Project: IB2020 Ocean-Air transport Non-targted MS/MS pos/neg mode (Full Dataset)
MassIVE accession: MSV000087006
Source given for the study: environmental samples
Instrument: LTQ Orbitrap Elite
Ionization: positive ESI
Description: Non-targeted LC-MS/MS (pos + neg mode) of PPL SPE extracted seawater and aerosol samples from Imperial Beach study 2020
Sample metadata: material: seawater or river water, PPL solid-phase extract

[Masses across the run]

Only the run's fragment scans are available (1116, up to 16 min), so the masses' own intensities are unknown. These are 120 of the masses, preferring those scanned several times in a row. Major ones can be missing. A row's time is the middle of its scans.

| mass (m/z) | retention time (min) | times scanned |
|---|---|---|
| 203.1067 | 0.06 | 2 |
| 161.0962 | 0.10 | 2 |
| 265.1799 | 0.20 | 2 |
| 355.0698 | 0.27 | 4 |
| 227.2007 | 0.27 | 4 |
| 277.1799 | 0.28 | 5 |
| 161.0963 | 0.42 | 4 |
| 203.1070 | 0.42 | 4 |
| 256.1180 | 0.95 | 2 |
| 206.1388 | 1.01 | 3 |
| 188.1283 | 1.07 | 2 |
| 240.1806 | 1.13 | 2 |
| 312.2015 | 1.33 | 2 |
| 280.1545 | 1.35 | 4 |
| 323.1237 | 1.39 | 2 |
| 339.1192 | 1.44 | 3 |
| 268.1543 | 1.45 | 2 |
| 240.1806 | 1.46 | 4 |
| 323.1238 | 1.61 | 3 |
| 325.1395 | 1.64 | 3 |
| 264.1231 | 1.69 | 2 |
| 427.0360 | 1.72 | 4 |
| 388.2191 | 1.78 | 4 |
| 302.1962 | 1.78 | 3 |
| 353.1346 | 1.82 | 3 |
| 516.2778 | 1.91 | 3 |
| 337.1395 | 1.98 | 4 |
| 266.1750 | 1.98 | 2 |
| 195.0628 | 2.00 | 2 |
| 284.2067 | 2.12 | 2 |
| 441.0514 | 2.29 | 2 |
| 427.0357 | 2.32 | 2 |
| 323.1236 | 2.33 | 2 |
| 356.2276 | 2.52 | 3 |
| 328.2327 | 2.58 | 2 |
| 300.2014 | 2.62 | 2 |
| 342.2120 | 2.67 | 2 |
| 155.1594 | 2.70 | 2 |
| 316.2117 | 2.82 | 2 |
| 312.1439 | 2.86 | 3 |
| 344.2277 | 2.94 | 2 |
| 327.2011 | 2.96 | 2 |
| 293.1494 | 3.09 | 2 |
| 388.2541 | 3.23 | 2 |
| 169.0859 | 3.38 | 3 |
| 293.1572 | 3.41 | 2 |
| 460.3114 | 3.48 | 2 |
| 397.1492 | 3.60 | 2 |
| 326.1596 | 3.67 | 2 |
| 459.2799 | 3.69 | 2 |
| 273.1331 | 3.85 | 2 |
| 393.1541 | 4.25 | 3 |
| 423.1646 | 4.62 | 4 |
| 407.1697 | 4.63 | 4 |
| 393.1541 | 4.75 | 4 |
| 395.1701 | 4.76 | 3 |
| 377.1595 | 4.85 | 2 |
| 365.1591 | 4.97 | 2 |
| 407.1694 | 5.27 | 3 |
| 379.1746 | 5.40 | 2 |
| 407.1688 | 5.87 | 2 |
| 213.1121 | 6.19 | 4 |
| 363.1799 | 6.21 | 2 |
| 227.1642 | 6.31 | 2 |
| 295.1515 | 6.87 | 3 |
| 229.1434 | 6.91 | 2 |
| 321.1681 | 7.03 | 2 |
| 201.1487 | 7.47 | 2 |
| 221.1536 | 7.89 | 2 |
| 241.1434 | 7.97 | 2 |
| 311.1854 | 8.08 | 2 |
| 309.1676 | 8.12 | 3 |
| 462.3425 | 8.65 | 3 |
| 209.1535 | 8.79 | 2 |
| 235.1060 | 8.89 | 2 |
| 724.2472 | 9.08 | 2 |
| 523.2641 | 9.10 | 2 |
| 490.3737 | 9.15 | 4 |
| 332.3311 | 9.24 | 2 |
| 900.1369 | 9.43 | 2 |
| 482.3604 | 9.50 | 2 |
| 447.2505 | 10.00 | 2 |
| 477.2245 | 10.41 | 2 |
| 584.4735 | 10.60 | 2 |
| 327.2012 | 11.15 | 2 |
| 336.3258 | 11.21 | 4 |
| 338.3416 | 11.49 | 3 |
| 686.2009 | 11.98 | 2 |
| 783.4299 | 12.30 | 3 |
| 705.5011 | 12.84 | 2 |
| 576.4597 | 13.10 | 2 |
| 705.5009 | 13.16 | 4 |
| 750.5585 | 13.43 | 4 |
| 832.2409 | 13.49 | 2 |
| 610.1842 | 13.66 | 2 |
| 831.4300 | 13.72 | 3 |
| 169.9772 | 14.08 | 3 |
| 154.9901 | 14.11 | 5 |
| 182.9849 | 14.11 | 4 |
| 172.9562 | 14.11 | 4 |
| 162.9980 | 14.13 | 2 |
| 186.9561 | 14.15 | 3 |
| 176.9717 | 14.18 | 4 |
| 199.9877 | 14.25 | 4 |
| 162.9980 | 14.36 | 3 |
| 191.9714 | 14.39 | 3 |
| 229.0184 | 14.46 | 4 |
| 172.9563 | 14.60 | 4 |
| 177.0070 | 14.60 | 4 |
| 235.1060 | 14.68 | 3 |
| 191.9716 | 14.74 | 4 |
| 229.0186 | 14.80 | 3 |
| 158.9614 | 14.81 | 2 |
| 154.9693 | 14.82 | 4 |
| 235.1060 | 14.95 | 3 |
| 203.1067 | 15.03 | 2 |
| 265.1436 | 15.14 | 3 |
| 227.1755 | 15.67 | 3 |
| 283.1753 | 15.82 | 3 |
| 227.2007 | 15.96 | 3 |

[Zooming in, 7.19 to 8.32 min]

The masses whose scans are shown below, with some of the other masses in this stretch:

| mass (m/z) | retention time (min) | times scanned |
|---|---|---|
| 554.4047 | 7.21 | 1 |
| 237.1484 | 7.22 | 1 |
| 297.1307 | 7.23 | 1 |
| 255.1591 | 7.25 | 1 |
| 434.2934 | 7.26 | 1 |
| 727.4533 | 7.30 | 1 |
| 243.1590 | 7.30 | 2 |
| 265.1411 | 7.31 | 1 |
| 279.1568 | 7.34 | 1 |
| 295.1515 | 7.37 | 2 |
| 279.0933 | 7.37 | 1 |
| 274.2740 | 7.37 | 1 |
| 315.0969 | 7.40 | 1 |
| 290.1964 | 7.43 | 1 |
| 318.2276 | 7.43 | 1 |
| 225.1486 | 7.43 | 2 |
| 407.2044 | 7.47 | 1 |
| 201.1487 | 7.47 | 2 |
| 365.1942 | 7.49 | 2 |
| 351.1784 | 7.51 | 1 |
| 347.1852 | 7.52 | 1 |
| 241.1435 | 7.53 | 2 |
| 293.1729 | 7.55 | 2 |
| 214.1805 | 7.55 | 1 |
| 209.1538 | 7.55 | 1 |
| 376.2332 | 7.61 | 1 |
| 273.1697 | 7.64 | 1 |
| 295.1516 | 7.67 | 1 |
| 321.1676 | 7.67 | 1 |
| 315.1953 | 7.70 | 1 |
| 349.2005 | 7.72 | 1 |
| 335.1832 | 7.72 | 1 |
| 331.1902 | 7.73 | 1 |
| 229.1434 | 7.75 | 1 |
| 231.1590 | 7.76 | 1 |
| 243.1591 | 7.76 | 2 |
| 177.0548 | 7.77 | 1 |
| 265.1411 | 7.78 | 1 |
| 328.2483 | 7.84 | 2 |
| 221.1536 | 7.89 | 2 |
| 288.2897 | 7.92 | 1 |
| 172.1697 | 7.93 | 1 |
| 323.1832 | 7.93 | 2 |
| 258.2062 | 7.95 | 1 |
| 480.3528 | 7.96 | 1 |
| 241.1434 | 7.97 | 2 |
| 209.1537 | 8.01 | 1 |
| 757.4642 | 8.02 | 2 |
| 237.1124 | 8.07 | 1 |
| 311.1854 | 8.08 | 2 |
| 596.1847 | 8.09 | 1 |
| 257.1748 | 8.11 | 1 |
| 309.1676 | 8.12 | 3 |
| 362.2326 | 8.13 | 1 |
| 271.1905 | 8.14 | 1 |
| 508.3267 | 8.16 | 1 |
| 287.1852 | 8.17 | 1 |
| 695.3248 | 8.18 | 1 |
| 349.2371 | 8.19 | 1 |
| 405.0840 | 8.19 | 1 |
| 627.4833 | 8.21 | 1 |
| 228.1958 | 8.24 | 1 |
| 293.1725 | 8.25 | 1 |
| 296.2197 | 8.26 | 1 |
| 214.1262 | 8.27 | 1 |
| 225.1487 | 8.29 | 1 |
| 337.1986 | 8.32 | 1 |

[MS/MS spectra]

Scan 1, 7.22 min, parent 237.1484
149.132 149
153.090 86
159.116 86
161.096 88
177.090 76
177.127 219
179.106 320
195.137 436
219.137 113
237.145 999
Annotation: The ion is C14H21O3+.
Peak assignments:
  m/z 237.145 C14H21O3+ precursor
  m/z 219.137 C14H19O2+ (H2O lost)
  m/z 195.137 C12H19O2+ (C2H2O lost)
  m/z 179.106 C11H15O2+ (C3H6O lost)
  m/z 177.127 C12H17O+ (C2H4O2 lost)
  m/z 177.090 C11H13O2+ (C3H8O lost)
  m/z 161.096 C11H13O+ (C3H8O2 lost)
  m/z 159.116 C12H15+ (C2H6O3 lost)
  m/z 153.090 C9H13O2+ (C5H8O lost)
  m/z 149.132 C11H17+ (C3H4O3 lost)

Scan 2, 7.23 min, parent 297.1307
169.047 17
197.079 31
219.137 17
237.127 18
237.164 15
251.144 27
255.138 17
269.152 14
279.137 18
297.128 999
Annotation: Probably not a sample metabolite as such: calcium adduct ion, CaC13H25N2OS+.

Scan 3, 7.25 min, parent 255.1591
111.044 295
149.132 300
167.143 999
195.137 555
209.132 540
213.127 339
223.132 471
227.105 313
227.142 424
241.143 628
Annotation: The ion is C14H23O4+. Another ion of the same compound would help confirm this.
Peak assignments:
  m/z 241.143 C13H21O4+ (CH2 lost)
  m/z 223.132 C13H19O3+ (CH4O lost)
  m/z 195.137 C12H19O2+ (C2H4O2 lost)
  m/z 167.143 C11H19O+ (C3H4O3 lost)
  m/z 149.132 C11H17+
  m/z 111.044 C6H7O2+

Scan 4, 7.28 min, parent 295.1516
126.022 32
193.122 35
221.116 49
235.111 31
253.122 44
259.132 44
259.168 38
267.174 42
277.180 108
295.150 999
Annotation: Best ion formula, uncertain: C14H24NaO5+. Another ion of the same compound would help confirm this.

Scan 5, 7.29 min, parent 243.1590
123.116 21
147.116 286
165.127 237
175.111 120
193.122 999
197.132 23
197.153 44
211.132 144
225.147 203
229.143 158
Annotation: Ion C13H23O4+, likely [M+H]+ of C13H22O4; structure open.
Peak assignments:
  m/z 229.143 C12H21O4+ (CH2 lost)
  m/z 225.147 C13H21O3+ (H2O lost)
  m/z 211.132 C12H19O3+ (CH4O lost)
  m/z 197.153 C12H21O2+ (CH2O2 lost)
  m/z 193.122 C12H17O2+
  m/z 175.111 C12H15O+
  m/z 165.127 C11H17O+ (C2H6O3 lost)
  m/z 147.116 C11H15+

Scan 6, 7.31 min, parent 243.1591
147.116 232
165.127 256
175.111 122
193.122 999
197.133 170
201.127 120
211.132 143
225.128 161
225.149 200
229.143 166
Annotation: Ion C13H23O4+, likely [M+H]+ of C13H22O4; structure open. A better scan would help confirm this.
Peak assignments:
  m/z 229.143 C12H21O4+ (CH2 lost)
  m/z 211.132 C12H19O3+ (CH4O lost)
  m/z 193.122 C12H17O2+
  m/z 175.111 C12H15O+
  m/z 165.127 C11H17O+ (C2H6O3 lost)
  m/z 147.116 C11H15+

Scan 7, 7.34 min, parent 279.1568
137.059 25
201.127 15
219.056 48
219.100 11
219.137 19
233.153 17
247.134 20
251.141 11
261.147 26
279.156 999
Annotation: Best ion formula, uncertain: C14H24NaO4+. Another ion of the same compound would help confirm this.

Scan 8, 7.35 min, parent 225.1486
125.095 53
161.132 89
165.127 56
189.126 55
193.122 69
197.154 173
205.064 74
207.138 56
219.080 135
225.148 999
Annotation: Ion C13H21O3+, likely [M+H]+ of C13H20O3; structure open.
Peak assignments:
  m/z 225.148 C13H21O3+ precursor
  m/z 197.154 C12H21O2+ (CO lost)
  m/z 193.122 C12H17O2+ (CH4O lost)
  m/z 189.126 C13H17O+ (2 H2O lost)
  m/z 165.127 C11H17O+ (C2H4O2 lost)
  m/z 161.132 C12H17+ (CH2O2 + H2O lost)
  m/z 125.095 C8H13O+

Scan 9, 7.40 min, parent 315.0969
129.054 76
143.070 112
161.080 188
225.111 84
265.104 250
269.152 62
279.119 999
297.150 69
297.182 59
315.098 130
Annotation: Losses from the precursor: HCl to 279.119. Fragments with one fitting formula: 161.080 C7H13O4+, 143.070 C7H11O3+, 129.054 C6H9O3+. No formula scored well. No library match.

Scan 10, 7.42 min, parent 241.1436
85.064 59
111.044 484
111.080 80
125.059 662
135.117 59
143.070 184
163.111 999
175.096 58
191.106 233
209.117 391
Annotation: The ion is C13H21O4+.
Peak assignments:
  m/z 209.117 C12H17O3+ (CH4O lost)
  m/z 191.106 C12H15O2+
  m/z 175.096 C8H15O4+ (C5H6 lost)
  m/z 163.111 C11H15O+ (C2H6O3 lost)
  m/z 143.070 C7H11O3+ (C6H10O lost)
  m/z 135.117 C10H15+
  m/z 125.059 C7H9O2+
  m/z 111.080 C7H11O+
  m/z 111.044 C6H7O2+
  m/z 85.064 C5H9O+

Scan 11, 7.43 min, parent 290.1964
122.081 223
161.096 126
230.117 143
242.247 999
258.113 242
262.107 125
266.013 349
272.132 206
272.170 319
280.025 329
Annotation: Best ion formula, uncertain: C14H28NO5+. The call may need more than this one scan.

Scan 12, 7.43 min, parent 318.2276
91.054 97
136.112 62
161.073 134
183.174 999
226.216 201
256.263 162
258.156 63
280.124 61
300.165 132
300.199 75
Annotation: Best ion formula, uncertain: C16H32NO5+. Another ion of the same compound would help confirm this.
Peak assignments:
  m/z 226.216 C14H28NO+ (C2H4O4 lost)
  m/z 183.174 C12H23O+
  m/z 136.112 C9H14N+
  m/z 91.054 C7H7+

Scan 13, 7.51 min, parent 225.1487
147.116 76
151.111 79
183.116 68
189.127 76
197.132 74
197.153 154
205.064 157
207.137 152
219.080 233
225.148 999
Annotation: Ion C13H21O3+, likely [M+H]+ of C13H20O3; structure open.
Peak assignments:
  m/z 225.148 C13H21O3+ precursor
  m/z 207.137 C13H19O2+ (H2O lost)
  m/z 197.153 C12H21O2+ (CO lost)
  m/z 189.127 C13H17O+ (2 H2O lost)
  m/z 151.111 C10H15O+ (C3H6O2 lost)
  m/z 147.116 C11H15+ (C2H6O3 lost)

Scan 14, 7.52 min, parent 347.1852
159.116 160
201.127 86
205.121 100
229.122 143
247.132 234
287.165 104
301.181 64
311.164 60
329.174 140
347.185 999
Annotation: The ion is C20H27O5+.
Peak assignments:
  m/z 347.185 C20H27O5+ precursor
  m/z 329.174 C20H25O4+ (H2O lost)
  m/z 247.132 C15H19O3+
  m/z 229.122 C15H17O2+
  m/z 205.121 C13H17O2+
  m/z 201.127 C14H17O+
  m/z 159.116 C12H15+

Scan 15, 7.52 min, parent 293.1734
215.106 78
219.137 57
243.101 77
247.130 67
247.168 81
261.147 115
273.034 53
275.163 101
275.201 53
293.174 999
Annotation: Losses from the precursor: C2H6O to 247.130. No formula scored well. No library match.

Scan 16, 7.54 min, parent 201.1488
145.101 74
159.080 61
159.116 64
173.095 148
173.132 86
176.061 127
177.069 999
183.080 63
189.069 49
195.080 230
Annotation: Best ion formula, uncertain: C11H21O3+. The call may need more than this one scan.

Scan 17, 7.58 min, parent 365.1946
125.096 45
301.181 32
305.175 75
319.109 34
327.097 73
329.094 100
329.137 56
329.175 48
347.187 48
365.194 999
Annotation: Best ion formula, uncertain: C18H30NaO6+. A better scan would help confirm this.

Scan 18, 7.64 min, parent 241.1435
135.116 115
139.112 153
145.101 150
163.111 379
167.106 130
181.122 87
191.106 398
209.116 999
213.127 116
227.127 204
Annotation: Ion C13H21O4+, likely [M+H]+ of C13H20O4; structure open.
Peak assignments:
  m/z 227.127 C12H19O4+ (CH2 lost)
  m/z 209.116 C12H17O3+ (CH4O lost)
  m/z 191.106 C12H15O2+
  m/z 181.122 C11H17O2+ (C2H4O2 lost)
  m/z 167.106 C10H15O2+ (C3H6O2 lost)
  m/z 163.111 C11H15O+ (C2H6O3 lost)
  m/z 145.101 C11H13+
  m/z 139.112 C9H15O+
  m/z 135.116 C10H15+

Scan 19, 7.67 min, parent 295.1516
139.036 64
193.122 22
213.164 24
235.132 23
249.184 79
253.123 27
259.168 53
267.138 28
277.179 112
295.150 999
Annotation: Best ion formula, uncertain: C14H24NaO5+. The call may need more than this one scan.

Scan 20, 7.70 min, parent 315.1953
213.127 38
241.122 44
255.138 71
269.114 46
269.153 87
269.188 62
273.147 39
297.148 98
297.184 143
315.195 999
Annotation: The ion is C20H27O3+.
Peak assignments:
  m/z 315.195 C20H27O3+ precursor
  m/z 297.184 C20H25O2+ (H2O lost)
  m/z 273.147 C17H21O3+ (C3H6 lost)
  m/z 269.153 C18H21O2+ (C2H6O lost)
  m/z 255.138 C17H19O2+ (C3H8O lost)
  m/z 241.122 C16H17O2+ (C4H10O lost)
  m/z 213.127 C15H17O+

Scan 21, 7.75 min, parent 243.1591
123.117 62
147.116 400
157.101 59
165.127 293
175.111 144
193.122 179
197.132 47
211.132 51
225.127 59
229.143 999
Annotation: Best ion formula, uncertain: C13H23O4+.
Peak assignments:
  m/z 229.143 C12H21O4+ (CH2 lost)
  m/z 211.132 C12H19O3+ (CH4O lost)
  m/z 193.122 C12H17O2+
  m/z 175.111 C12H15O+
  m/z 165.127 C11H17O+ (C2H6O3 lost)
  m/z 157.101 C12H13+
  m/z 147.116 C11H15+
  m/z 123.117 C9H15+

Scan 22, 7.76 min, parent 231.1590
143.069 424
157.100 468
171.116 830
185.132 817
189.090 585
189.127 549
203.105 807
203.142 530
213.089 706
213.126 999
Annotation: The ion is C12H23O4+. Another ion of the same compound would help confirm this.

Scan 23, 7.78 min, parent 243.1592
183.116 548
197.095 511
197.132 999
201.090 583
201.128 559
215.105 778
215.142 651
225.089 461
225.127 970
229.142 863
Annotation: The ion is C13H23O4+. Another ion of the same compound would help confirm this.

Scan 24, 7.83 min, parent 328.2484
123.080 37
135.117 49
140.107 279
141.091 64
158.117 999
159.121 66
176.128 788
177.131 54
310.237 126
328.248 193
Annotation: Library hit: CC(C)CC1NC(=O)CCCCCCCC(C)OC(=O)CC1O; C18H33NO4; [M+H]+.
Peak assignments:
  m/z 328.248 C18H34NO4+ precursor
  m/z 310.237 C18H32NO3+ (H2O lost)
  m/z 176.128 C8H18NO3+
  m/z 158.117 C8H16NO2+
  m/z 140.107 C8H14NO+
  m/z 135.117 C10H15+
  m/z 123.080 C8H11O+

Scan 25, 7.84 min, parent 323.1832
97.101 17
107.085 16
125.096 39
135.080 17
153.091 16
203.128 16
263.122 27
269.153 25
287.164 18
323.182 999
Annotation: Fragments with one fitting formula: 153.091 C9H13O2+, 135.080 C9H11O+, 125.096 C8H13O+, 107.085 C8H11+, 97.101 C7H13+. No formula scored well. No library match.

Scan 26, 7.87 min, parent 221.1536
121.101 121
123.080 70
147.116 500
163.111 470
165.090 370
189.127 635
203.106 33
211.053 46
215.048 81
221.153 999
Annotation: The ion is C14H21O2+.
Peak assignments:
  m/z 221.153 C14H21O2+ precursor
  m/z 189.127 C13H17O+ (CH4O lost)
  m/z 165.090 C10H13O2+ (C4H8 lost)
  m/z 163.111 C11H15O+ (C3H6O lost)
  m/z 147.116 C11H15+ (C3H6O2 lost)
  m/z 123.080 C8H11O+ (C6H10O lost)
  m/z 121.101 C9H13+

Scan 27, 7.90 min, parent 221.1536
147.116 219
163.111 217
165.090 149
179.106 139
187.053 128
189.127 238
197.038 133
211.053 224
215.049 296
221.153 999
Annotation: The ion is C14H21O2+.

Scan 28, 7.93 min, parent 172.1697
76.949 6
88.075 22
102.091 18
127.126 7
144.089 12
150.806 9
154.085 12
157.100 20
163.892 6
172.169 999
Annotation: The ion is C10H22NO+. A better scan would help confirm this.

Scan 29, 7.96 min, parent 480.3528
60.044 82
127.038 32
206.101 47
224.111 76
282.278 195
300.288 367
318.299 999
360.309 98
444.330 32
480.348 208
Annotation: A weak lead: HexSPB 18:0;O3, C24H49NO8, [M+H]+.
Peak assignments:
  m/z 480.348 C24H50NO8+ precursor
  m/z 360.309 C20H42NO4+
  m/z 318.299 C18H40NO3+
  m/z 300.288 C18H38NO2+
  m/z 282.278 C18H36NO+
  m/z 224.111 C8H18NO6+
  m/z 206.101 C8H16NO5+
  m/z 60.044 C2H6NO+

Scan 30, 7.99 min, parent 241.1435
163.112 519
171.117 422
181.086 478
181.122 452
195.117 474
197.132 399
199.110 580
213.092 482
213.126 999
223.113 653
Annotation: The ion is C13H21O4+. A better scan would help confirm this.

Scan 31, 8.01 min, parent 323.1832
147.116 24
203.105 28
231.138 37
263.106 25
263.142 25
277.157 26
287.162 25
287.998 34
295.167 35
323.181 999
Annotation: Best ion formula, uncertain: C16H28NaO5+. Another ion of the same compound would help confirm this.
Peak assignments:
  m/z 323.181 C16H28NaO5+ precursor
  m/z 231.138 C15H19O2+
  m/z 203.105 C13H15O2+
  m/z 147.116 C11H15+

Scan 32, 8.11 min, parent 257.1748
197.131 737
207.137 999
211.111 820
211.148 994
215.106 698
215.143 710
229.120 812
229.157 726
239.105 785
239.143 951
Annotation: Best ion formula, uncertain: C14H25O4+.

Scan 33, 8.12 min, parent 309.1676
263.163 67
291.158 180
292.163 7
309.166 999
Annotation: The ion is C15H26NaO5+. Another ion of the same compound would help confirm this.

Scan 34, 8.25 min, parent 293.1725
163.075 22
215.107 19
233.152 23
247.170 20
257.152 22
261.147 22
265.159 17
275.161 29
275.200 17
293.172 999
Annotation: Best ion formula, uncertain: C15H26NaO4+.

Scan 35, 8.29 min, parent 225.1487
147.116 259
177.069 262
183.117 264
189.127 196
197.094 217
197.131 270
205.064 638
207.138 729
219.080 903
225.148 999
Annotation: The ion is C13H21O3+. A better scan would help confirm this.

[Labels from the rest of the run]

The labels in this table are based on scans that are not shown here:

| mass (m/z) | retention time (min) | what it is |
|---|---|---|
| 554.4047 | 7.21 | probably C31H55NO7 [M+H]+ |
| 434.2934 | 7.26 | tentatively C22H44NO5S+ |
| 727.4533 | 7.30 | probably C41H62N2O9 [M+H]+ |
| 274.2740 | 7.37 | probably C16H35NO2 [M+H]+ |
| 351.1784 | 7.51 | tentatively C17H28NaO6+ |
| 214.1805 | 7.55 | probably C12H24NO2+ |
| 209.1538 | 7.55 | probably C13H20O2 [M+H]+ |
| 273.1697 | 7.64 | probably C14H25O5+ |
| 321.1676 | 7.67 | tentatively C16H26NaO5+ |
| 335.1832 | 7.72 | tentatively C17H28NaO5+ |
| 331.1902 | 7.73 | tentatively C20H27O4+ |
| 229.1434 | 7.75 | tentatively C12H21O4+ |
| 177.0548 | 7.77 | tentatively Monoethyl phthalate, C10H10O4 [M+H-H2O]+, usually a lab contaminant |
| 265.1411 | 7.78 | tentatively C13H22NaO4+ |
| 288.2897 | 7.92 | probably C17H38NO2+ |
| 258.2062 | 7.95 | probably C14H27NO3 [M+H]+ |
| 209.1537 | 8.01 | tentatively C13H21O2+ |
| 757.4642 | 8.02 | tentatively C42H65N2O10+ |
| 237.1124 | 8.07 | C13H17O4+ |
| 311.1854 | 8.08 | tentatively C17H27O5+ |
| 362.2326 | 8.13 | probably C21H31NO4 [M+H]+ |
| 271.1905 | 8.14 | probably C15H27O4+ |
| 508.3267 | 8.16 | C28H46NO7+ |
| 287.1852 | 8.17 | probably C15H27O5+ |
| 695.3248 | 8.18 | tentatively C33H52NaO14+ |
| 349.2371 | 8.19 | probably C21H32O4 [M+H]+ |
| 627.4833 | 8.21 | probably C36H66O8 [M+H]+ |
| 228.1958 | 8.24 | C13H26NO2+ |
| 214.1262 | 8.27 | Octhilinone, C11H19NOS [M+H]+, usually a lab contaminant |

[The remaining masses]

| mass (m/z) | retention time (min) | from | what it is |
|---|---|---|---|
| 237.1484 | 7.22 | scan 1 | C14H21O3+ |
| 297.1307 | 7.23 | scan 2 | probably a calcium adduct ion |
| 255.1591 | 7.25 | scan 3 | probably C14H23O4+ |
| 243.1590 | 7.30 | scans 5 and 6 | probably C13H22O4 [M+H]+ |
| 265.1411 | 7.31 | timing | probably [M+Na]+ of the molecule that gives 243.1590 (C13H22O4) |
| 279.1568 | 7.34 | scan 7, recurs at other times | tentatively C14H24NaO4+ (perhaps background, or a peak's tail) |
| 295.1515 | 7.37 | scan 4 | tentatively C14H24NaO5+ |
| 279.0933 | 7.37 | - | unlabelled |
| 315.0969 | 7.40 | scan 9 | unlabelled |
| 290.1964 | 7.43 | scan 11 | tentatively C14H28NO5+ |
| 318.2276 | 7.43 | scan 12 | tentatively C16H32NO5+ |
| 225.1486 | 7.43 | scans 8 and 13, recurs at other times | probably C13H20O3 [M+H]+ (perhaps background, or a peak's tail) |
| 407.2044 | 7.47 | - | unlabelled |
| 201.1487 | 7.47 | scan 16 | tentatively C11H21O3+ |
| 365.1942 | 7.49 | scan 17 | tentatively C18H30NaO6+ |
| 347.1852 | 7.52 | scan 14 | C20H27O5+ |
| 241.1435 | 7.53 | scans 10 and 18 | probably C13H20O4 [M+H]+ |
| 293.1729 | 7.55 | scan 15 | unlabelled |
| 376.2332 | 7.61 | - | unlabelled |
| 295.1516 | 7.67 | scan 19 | tentatively C14H24NaO5+ |
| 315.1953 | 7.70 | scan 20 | C20H27O3+ |
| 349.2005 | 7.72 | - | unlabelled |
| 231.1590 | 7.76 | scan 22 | probably C12H23O4+ |
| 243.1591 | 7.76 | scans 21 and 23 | tentatively C13H23O4+ |
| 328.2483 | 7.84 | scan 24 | putatively CC(C)CC1NC(=O)CCCCCCCC(C)OC(=O)CC1O, C18H33NO4 [M+H]+ |
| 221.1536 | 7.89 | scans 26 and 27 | C14H21O2+ |
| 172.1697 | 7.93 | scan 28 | probably C10H22NO+ |
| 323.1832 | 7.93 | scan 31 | tentatively C16H28NaO5+ |
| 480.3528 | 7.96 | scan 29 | tentatively HexSPB 18:0;O3, C24H49NO8 [M+H]+ |
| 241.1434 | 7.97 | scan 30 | probably C13H21O4+ |
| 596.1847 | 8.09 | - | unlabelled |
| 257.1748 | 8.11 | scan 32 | tentatively C14H25O4+ |
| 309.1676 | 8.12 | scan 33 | probably C15H26NaO5+ |
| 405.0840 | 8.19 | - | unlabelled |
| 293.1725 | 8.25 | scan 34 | tentatively C15H26NaO4+ |
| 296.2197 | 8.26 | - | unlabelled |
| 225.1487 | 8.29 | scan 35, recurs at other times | probably C13H21O3+ (perhaps background, or a peak's tail) |
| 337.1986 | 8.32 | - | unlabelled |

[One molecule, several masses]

- At 7.30 min, 2 masses probably come from one molecule, C13H22O4: 243.1590 [M+H]+ and 265.1411 [M+Na]+.